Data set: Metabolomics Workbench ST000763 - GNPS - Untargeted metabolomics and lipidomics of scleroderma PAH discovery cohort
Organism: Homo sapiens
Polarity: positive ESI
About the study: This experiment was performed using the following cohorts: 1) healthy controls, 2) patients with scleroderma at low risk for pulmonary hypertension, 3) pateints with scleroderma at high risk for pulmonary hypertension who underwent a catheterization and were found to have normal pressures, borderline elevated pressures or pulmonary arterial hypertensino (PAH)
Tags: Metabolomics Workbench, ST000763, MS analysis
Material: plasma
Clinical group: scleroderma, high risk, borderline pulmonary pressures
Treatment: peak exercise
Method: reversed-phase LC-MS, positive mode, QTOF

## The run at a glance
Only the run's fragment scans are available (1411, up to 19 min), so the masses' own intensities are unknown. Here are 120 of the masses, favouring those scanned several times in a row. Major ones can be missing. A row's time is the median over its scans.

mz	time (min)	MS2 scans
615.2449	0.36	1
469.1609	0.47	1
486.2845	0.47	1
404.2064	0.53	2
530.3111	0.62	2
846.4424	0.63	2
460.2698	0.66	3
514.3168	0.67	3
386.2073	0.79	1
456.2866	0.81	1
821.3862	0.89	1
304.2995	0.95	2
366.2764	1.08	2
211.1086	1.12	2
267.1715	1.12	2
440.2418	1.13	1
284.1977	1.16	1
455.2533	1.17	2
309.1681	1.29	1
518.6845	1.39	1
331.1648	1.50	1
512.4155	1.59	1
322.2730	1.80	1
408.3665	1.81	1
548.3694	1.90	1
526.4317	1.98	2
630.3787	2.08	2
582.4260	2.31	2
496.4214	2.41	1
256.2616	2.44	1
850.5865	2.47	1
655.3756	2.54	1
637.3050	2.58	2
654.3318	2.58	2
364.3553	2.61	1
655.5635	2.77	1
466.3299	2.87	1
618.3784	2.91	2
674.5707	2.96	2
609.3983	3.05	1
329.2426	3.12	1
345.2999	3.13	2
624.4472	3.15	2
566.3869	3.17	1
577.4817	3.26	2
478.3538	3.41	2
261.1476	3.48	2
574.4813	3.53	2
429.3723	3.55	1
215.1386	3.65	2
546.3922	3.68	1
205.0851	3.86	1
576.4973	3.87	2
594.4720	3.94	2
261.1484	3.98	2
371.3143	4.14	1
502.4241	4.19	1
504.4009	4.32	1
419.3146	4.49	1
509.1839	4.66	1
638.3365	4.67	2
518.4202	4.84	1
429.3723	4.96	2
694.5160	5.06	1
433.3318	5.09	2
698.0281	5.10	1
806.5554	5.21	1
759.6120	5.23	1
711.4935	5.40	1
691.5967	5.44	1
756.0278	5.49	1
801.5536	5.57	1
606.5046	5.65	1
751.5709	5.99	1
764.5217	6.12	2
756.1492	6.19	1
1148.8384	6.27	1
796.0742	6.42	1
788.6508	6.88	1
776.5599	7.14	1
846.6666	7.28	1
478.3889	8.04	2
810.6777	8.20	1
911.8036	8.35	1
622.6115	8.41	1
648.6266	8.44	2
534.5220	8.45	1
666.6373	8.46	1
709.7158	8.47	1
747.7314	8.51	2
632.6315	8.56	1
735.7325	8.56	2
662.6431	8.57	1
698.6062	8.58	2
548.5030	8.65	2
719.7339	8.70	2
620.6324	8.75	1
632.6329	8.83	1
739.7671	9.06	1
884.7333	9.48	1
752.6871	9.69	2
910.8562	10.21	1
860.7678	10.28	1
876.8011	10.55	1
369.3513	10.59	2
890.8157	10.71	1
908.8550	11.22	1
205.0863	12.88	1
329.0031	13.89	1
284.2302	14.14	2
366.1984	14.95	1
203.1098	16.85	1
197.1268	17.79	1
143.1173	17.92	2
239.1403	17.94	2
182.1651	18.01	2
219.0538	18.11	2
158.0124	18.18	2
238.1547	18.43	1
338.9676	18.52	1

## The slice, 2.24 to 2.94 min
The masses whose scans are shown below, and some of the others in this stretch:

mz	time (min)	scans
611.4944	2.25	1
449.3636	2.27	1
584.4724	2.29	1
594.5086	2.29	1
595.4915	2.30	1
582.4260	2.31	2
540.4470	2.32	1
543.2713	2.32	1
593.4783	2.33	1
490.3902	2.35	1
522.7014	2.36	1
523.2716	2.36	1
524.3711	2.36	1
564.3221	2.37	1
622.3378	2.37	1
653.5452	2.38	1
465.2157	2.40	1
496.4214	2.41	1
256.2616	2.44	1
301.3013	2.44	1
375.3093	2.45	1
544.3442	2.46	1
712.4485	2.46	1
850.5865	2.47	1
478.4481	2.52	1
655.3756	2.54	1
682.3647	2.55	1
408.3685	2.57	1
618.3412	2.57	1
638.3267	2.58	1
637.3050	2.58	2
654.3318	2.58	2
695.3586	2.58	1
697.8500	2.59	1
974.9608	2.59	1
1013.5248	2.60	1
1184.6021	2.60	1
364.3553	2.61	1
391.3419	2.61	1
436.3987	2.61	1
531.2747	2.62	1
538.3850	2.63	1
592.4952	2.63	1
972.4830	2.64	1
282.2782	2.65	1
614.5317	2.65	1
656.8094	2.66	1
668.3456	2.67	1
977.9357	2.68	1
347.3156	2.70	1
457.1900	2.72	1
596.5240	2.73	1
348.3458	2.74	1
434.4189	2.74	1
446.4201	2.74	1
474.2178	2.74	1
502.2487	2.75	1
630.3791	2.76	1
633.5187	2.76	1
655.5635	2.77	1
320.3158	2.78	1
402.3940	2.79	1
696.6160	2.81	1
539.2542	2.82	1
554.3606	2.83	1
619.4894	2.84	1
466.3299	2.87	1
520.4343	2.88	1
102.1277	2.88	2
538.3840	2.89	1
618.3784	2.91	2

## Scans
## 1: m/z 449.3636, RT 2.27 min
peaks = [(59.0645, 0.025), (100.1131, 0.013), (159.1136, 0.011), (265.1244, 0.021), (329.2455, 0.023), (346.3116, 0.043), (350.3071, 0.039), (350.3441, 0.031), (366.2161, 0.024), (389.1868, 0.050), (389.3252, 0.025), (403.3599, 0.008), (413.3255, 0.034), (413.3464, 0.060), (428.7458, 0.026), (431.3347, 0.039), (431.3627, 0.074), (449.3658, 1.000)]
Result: Neutral losses: CH2O2 to 403.3599. By mass alone: 100.1131 C6H14N+.

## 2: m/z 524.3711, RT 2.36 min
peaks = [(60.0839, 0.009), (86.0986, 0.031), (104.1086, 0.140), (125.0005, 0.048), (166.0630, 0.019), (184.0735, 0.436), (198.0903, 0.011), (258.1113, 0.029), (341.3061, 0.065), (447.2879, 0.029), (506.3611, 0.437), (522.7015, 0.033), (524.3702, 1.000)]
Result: LPC 18:0, C26H54NO7P, [M+H]+ (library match).

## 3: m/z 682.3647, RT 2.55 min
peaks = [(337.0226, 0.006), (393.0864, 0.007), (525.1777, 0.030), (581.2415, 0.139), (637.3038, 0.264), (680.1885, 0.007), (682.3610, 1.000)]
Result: Ranked ion formulas (unconfirmed): C31H56NO15+ 0.24.

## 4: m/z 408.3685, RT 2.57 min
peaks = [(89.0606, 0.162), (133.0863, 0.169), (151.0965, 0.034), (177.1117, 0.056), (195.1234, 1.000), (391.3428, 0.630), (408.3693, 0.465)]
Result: Neutral losses: NH3 to 391.3428. Tentatively 2-[2-[2-(2-tetradecoxyethoxy)ethoxy]ethoxy]ethanol, CCCCCCCCCCCCCCOCCOCCOCCOCCO or a related isomer (C22H46O5, [M+NH4]+). Class: Organooxygen compounds.

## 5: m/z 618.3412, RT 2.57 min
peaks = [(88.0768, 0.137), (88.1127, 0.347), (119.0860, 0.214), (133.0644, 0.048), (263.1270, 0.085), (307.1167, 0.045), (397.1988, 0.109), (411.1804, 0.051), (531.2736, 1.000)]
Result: By mass alone: 119.0860 C9H11+, 88.1127 C5H14N+, 88.0768 C4H10NO+. Ranked ion formulas (unconfirmed): C30H53NO10P+ 0.23; C37H48NO7+ 0.18.

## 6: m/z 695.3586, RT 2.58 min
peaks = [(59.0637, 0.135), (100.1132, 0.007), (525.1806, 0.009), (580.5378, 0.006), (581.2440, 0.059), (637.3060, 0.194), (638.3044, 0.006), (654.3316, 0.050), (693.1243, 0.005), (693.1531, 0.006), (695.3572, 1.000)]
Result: Best ion formula, uncertain: C35H57N2O8P2+. Another ion of the same compound would help confirm this.

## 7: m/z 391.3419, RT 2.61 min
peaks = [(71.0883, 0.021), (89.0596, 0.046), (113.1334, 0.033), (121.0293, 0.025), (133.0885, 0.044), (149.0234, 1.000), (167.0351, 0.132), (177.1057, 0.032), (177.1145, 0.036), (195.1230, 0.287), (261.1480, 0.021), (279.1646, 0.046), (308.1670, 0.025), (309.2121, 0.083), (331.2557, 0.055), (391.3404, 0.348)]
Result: Comes out with scan 4, and the two masses fit one molecule, C22H46O5, as [M+NH4]+ there and [M+H]+ here. That would make the ion C22H47O5+.

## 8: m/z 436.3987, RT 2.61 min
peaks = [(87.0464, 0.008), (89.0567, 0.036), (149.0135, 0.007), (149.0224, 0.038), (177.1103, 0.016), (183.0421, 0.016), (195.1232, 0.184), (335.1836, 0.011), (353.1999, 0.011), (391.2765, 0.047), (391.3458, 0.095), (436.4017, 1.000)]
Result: Best ion formula, uncertain: C24H54NO5+. This scan alone may not settle the call.

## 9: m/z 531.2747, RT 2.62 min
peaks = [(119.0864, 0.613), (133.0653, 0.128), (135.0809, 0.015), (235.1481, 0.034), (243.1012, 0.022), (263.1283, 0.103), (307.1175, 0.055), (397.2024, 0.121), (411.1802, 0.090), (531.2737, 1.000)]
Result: Best ion formula, uncertain: C33H39O6+. Another ion of the same compound would help confirm this.

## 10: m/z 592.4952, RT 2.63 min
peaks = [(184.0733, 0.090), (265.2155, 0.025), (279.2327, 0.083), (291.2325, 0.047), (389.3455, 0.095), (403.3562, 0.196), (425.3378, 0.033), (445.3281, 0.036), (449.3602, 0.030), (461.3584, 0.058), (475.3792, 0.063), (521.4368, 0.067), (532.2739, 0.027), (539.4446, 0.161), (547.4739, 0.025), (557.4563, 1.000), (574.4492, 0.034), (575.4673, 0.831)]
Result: Ion C36H66NO5+, likely [M+NH4]+ of C36H62O5; structure open.

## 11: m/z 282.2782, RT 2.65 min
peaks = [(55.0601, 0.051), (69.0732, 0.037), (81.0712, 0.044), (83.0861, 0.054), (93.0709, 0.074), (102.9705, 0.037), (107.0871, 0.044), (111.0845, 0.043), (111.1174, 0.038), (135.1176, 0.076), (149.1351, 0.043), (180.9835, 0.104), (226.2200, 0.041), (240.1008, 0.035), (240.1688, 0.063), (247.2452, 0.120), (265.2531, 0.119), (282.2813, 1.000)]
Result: Neutral losses: NH3 to 265.2531. The ion is C18H36NO+.

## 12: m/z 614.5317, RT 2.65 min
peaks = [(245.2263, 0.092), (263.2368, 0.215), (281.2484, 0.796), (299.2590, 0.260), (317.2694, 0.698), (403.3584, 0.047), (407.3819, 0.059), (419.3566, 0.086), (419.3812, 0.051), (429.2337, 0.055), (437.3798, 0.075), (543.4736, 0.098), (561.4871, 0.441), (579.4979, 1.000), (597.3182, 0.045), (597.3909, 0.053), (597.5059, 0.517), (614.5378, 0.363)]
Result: Neutral losses: NH3 to 597.5059, H2O + NH3 to 579.4979. Ion C36H72NO6+, likely [M+NH4]+ of C36H68O6; structure open.

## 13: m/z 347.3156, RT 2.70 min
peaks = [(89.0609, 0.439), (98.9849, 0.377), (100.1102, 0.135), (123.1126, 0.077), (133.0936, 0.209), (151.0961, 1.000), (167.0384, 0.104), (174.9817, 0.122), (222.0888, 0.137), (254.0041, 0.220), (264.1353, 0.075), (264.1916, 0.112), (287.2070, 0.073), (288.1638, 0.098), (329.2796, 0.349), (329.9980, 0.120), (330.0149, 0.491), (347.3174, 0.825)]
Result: Best ion formula, uncertain: C20H43O4+.

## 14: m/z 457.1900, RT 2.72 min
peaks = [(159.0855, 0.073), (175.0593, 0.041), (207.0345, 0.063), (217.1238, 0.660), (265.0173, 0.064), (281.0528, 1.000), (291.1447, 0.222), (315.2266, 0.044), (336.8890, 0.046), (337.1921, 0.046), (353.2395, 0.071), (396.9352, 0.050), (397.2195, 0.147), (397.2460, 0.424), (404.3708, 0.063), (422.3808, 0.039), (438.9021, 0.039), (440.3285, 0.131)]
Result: Likely siloxane background ion. This scan alone may not settle the call.

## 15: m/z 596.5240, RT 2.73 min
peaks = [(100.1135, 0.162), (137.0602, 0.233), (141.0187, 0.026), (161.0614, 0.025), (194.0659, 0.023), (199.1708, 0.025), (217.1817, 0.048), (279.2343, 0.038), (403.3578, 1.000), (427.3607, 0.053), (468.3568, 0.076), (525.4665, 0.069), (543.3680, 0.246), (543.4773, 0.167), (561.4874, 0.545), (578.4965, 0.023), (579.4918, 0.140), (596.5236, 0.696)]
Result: Neutral losses: H2O + NH3 to 561.4874. Best ion formula, uncertain: C36H70NO5+. Another ion of the same compound would help confirm this.

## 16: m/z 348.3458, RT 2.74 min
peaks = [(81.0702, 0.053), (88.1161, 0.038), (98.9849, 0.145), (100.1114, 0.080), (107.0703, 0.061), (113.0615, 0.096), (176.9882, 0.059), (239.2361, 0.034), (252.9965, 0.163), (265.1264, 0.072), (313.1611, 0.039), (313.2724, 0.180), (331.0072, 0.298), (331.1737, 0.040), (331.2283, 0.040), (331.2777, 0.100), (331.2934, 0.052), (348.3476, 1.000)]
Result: By mass alone: 107.0703 C4H11O3+, 100.1114 C6H14N+, 81.0702 C6H9+.

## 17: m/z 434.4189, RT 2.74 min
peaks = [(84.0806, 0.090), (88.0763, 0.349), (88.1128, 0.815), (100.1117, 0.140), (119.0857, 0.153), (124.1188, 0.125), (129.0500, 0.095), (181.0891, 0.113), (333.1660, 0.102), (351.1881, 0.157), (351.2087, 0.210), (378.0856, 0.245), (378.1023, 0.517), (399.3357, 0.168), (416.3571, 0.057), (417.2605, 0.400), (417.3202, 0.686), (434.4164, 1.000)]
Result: By mass alone: 119.0857 C9H11+, 100.1117 C6H14N+, 88.1128 C5H14N+, 88.0763 C4H10NO+, 84.0806 C5H10N+.

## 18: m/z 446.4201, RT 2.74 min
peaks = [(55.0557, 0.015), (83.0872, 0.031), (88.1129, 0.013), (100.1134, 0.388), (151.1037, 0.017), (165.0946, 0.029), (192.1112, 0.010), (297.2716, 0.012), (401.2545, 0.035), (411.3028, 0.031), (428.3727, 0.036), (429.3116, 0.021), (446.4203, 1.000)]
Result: By mass alone: 100.1134 C6H14N+. Ranked ion formulas (unconfirmed): C26H56NO4+ 0.22.

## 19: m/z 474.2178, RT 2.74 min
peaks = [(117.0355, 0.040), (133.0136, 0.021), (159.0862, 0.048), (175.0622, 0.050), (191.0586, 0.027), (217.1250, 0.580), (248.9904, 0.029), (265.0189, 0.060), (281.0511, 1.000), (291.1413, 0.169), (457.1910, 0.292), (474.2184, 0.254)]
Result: Likely siloxane background ion.

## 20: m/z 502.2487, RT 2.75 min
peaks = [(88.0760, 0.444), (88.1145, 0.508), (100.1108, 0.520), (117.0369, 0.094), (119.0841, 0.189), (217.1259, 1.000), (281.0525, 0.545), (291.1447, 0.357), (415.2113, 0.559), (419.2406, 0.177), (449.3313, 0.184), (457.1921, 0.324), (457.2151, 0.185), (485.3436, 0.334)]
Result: Neutral losses: C2H7N to 457.1921. By mass alone: 88.0760 C4H10NO+.

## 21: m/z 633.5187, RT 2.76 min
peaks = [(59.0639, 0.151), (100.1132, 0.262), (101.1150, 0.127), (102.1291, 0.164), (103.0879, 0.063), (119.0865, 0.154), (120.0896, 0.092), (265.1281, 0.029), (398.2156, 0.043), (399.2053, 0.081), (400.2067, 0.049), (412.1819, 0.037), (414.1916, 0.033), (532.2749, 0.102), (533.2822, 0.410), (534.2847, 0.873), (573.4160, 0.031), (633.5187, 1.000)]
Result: Best ion formula, uncertain: C38H69N2O5+. Another ion of the same compound would help confirm this.

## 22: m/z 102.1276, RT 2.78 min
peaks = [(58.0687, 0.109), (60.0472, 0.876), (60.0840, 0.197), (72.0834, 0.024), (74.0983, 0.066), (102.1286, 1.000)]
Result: Best ion formula, uncertain: C6H16N+.

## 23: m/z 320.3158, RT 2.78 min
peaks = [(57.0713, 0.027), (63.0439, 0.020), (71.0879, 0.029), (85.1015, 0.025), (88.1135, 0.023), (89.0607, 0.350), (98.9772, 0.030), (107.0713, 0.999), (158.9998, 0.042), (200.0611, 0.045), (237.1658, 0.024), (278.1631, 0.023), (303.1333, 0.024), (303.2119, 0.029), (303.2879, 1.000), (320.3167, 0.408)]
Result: Neutral losses: NH3 to 303.2879. Tentatively 2-(2-tetradecoxyethoxy)ethanol, CCCCCCCCCCCCCCOCCOCCO or a related isomer (C18H38O3, [M+NH4]+).

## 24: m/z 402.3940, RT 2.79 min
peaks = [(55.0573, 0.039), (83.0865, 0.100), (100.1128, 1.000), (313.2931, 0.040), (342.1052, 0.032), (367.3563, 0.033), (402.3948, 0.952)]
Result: The ion is C24H52NO3+.

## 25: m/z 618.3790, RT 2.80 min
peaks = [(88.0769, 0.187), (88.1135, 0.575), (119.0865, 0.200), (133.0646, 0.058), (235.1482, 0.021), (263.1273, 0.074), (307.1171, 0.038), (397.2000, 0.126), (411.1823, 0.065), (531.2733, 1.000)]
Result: By mass alone: 119.0865 C9H11+, 88.0769 C4H10NO+.

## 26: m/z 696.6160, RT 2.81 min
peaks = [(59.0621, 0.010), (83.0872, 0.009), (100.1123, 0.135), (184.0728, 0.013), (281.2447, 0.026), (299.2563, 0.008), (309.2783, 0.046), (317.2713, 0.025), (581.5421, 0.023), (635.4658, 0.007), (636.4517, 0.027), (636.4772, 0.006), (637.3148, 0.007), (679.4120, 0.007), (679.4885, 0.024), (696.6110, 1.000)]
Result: By mass alone: 100.1123 C6H14N+. Ranked ion formulas (unconfirmed): C42H82NO6+ 0.23.

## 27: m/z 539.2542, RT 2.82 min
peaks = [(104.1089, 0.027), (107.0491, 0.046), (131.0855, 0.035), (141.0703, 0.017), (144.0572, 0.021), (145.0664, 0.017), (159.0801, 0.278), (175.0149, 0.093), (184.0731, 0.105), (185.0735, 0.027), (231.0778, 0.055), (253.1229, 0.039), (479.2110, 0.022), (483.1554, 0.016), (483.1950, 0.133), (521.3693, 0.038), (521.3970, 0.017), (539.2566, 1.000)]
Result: Neutral losses: C4H8 to 483.1950. By mass alone: 141.0703 C11H9+, 131.0855 C10H11+.

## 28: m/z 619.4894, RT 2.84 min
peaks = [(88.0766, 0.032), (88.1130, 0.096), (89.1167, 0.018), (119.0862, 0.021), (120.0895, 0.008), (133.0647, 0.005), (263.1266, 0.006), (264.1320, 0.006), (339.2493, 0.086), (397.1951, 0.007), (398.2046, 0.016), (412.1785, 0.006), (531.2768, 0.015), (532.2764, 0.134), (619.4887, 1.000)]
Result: Best ion formula, uncertain: C36H68NaO6+. Another ion of the same compound would help confirm this.

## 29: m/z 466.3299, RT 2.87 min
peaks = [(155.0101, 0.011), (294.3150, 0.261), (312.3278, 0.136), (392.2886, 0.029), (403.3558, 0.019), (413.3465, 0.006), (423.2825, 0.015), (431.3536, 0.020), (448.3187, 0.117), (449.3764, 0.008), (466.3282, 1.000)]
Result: Ion C23H49NO6P+, likely [M+H]+ of C23H48NO6P; structure open.

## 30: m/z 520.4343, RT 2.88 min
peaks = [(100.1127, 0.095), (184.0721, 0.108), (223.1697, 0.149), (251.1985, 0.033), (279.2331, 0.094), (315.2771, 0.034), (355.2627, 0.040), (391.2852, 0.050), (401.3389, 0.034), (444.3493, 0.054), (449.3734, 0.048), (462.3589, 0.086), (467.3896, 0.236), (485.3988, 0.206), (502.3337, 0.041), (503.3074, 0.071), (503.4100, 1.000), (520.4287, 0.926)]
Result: Neutral losses: NH3 to 503.4100, H2O + NH3 to 485.3988. By mass alone: 100.1127 C6H14N+. Ranked ion formulas (unconfirmed): C32H58NO4+ 0.90.

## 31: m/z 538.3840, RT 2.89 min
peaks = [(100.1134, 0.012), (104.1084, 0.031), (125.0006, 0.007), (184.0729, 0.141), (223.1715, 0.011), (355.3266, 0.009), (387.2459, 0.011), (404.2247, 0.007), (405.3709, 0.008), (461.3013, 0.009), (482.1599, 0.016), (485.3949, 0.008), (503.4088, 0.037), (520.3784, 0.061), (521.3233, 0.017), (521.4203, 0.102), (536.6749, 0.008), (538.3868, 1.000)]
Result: Fragments are those of a lysophosphatidylcholine. Mass fits LPC 19:0, C27H56NO7P, as [M+H]+.

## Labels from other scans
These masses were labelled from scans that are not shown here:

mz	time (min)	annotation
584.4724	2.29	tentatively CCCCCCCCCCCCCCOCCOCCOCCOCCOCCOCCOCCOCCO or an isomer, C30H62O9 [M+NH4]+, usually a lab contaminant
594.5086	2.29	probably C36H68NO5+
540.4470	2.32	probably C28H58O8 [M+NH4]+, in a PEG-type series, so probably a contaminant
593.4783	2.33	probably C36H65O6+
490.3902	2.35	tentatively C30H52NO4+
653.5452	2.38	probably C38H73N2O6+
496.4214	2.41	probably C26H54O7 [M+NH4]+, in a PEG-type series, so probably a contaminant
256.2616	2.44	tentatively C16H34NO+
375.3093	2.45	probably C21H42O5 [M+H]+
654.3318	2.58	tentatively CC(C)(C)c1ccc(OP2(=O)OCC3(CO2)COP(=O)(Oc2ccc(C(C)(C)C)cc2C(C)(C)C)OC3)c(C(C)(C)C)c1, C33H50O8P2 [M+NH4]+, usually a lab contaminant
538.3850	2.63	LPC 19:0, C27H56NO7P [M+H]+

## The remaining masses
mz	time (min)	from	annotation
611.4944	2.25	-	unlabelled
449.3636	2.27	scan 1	unlabelled
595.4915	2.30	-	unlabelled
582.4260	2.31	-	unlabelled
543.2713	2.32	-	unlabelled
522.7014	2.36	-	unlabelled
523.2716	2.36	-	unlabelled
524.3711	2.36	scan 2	putatively LPC 18:0, C26H54NO7P [M+H]+
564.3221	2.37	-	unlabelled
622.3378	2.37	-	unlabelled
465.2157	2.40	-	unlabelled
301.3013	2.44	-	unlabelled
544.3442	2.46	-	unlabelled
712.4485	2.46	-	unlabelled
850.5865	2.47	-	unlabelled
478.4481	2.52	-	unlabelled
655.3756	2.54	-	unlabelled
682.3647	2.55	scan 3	unlabelled
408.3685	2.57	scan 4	tentatively 2-[2-[2-(2-tetradecoxyethoxy)ethoxy]ethoxy]ethanol or an isomer, C22H46O5 [M+NH4]+, usually a lab contaminant
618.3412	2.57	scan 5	unlabelled
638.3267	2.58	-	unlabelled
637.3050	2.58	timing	probably [M+H]+ of the molecule that gives 654.3318 (C33H50O8P2), usually a lab contaminant
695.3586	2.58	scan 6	tentatively C35H57N2O8P2+
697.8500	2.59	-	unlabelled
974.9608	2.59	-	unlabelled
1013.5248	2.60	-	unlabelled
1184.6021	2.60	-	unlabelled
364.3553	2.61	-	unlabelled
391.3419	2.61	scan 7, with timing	probably [M+H]+ of the molecule that gives 408.3685 (C22H46O5), usually a lab contaminant
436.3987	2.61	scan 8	tentatively C24H54NO5+
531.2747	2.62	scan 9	tentatively C33H39O6+
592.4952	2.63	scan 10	probably C36H62O5 [M+NH4]+
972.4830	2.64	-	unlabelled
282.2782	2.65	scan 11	probably C18H36NO+
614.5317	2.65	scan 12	probably C36H68O6 [M+NH4]+
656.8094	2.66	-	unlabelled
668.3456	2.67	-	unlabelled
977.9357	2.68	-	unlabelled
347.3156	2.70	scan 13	tentatively C20H43O4+
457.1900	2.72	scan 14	probably a siloxane background ion
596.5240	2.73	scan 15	tentatively C36H70NO5+
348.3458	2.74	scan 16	unlabelled
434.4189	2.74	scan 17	unlabelled
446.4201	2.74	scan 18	unlabelled
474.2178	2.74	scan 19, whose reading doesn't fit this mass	unlabelled
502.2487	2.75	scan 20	unlabelled
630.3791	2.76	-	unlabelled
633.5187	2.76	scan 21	tentatively C38H69N2O5+
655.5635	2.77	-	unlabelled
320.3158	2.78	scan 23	tentatively 2-(2-tetradecoxyethoxy)ethanol or an isomer, C18H38O3 [M+NH4]+, usually a lab contaminant
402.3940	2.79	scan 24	C24H52NO3+
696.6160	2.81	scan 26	unlabelled
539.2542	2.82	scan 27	unlabelled
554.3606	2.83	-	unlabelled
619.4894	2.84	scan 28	tentatively C36H68NaO6+
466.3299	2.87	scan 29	probably C23H48NO6P [M+H]+
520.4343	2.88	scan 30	unlabelled
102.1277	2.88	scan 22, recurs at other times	tentatively C6H16N+ (perhaps background, or a peak's tail)
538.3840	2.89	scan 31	LPC 19:0, C27H56NO7P [M+H]+
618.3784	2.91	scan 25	unlabelled

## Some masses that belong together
- At 2.57 min, 2 masses probably come from one molecule, tentatively 2-[2-[2-(2-tetradecoxyethoxy)ethoxy]ethoxy]ethanol or an isomer (C22H46O5), usually a lab contaminant: 408.3685 [M+NH4]+ and 391.3419 [M+H]+.
- At 2.58 min, 2 masses probably come from one molecule, tentatively CC(C)(C)c1ccc(OP2(=O)OCC3(CO2)COP(=O)(Oc2ccc(C(C)(C)C)cc2C(C)(C)C)OC3)c(C(C)(C)C)c1 (C33H50O8P2), usually a lab contaminant: 654.3318 [M+NH4]+ and 637.3050 [M+H]+.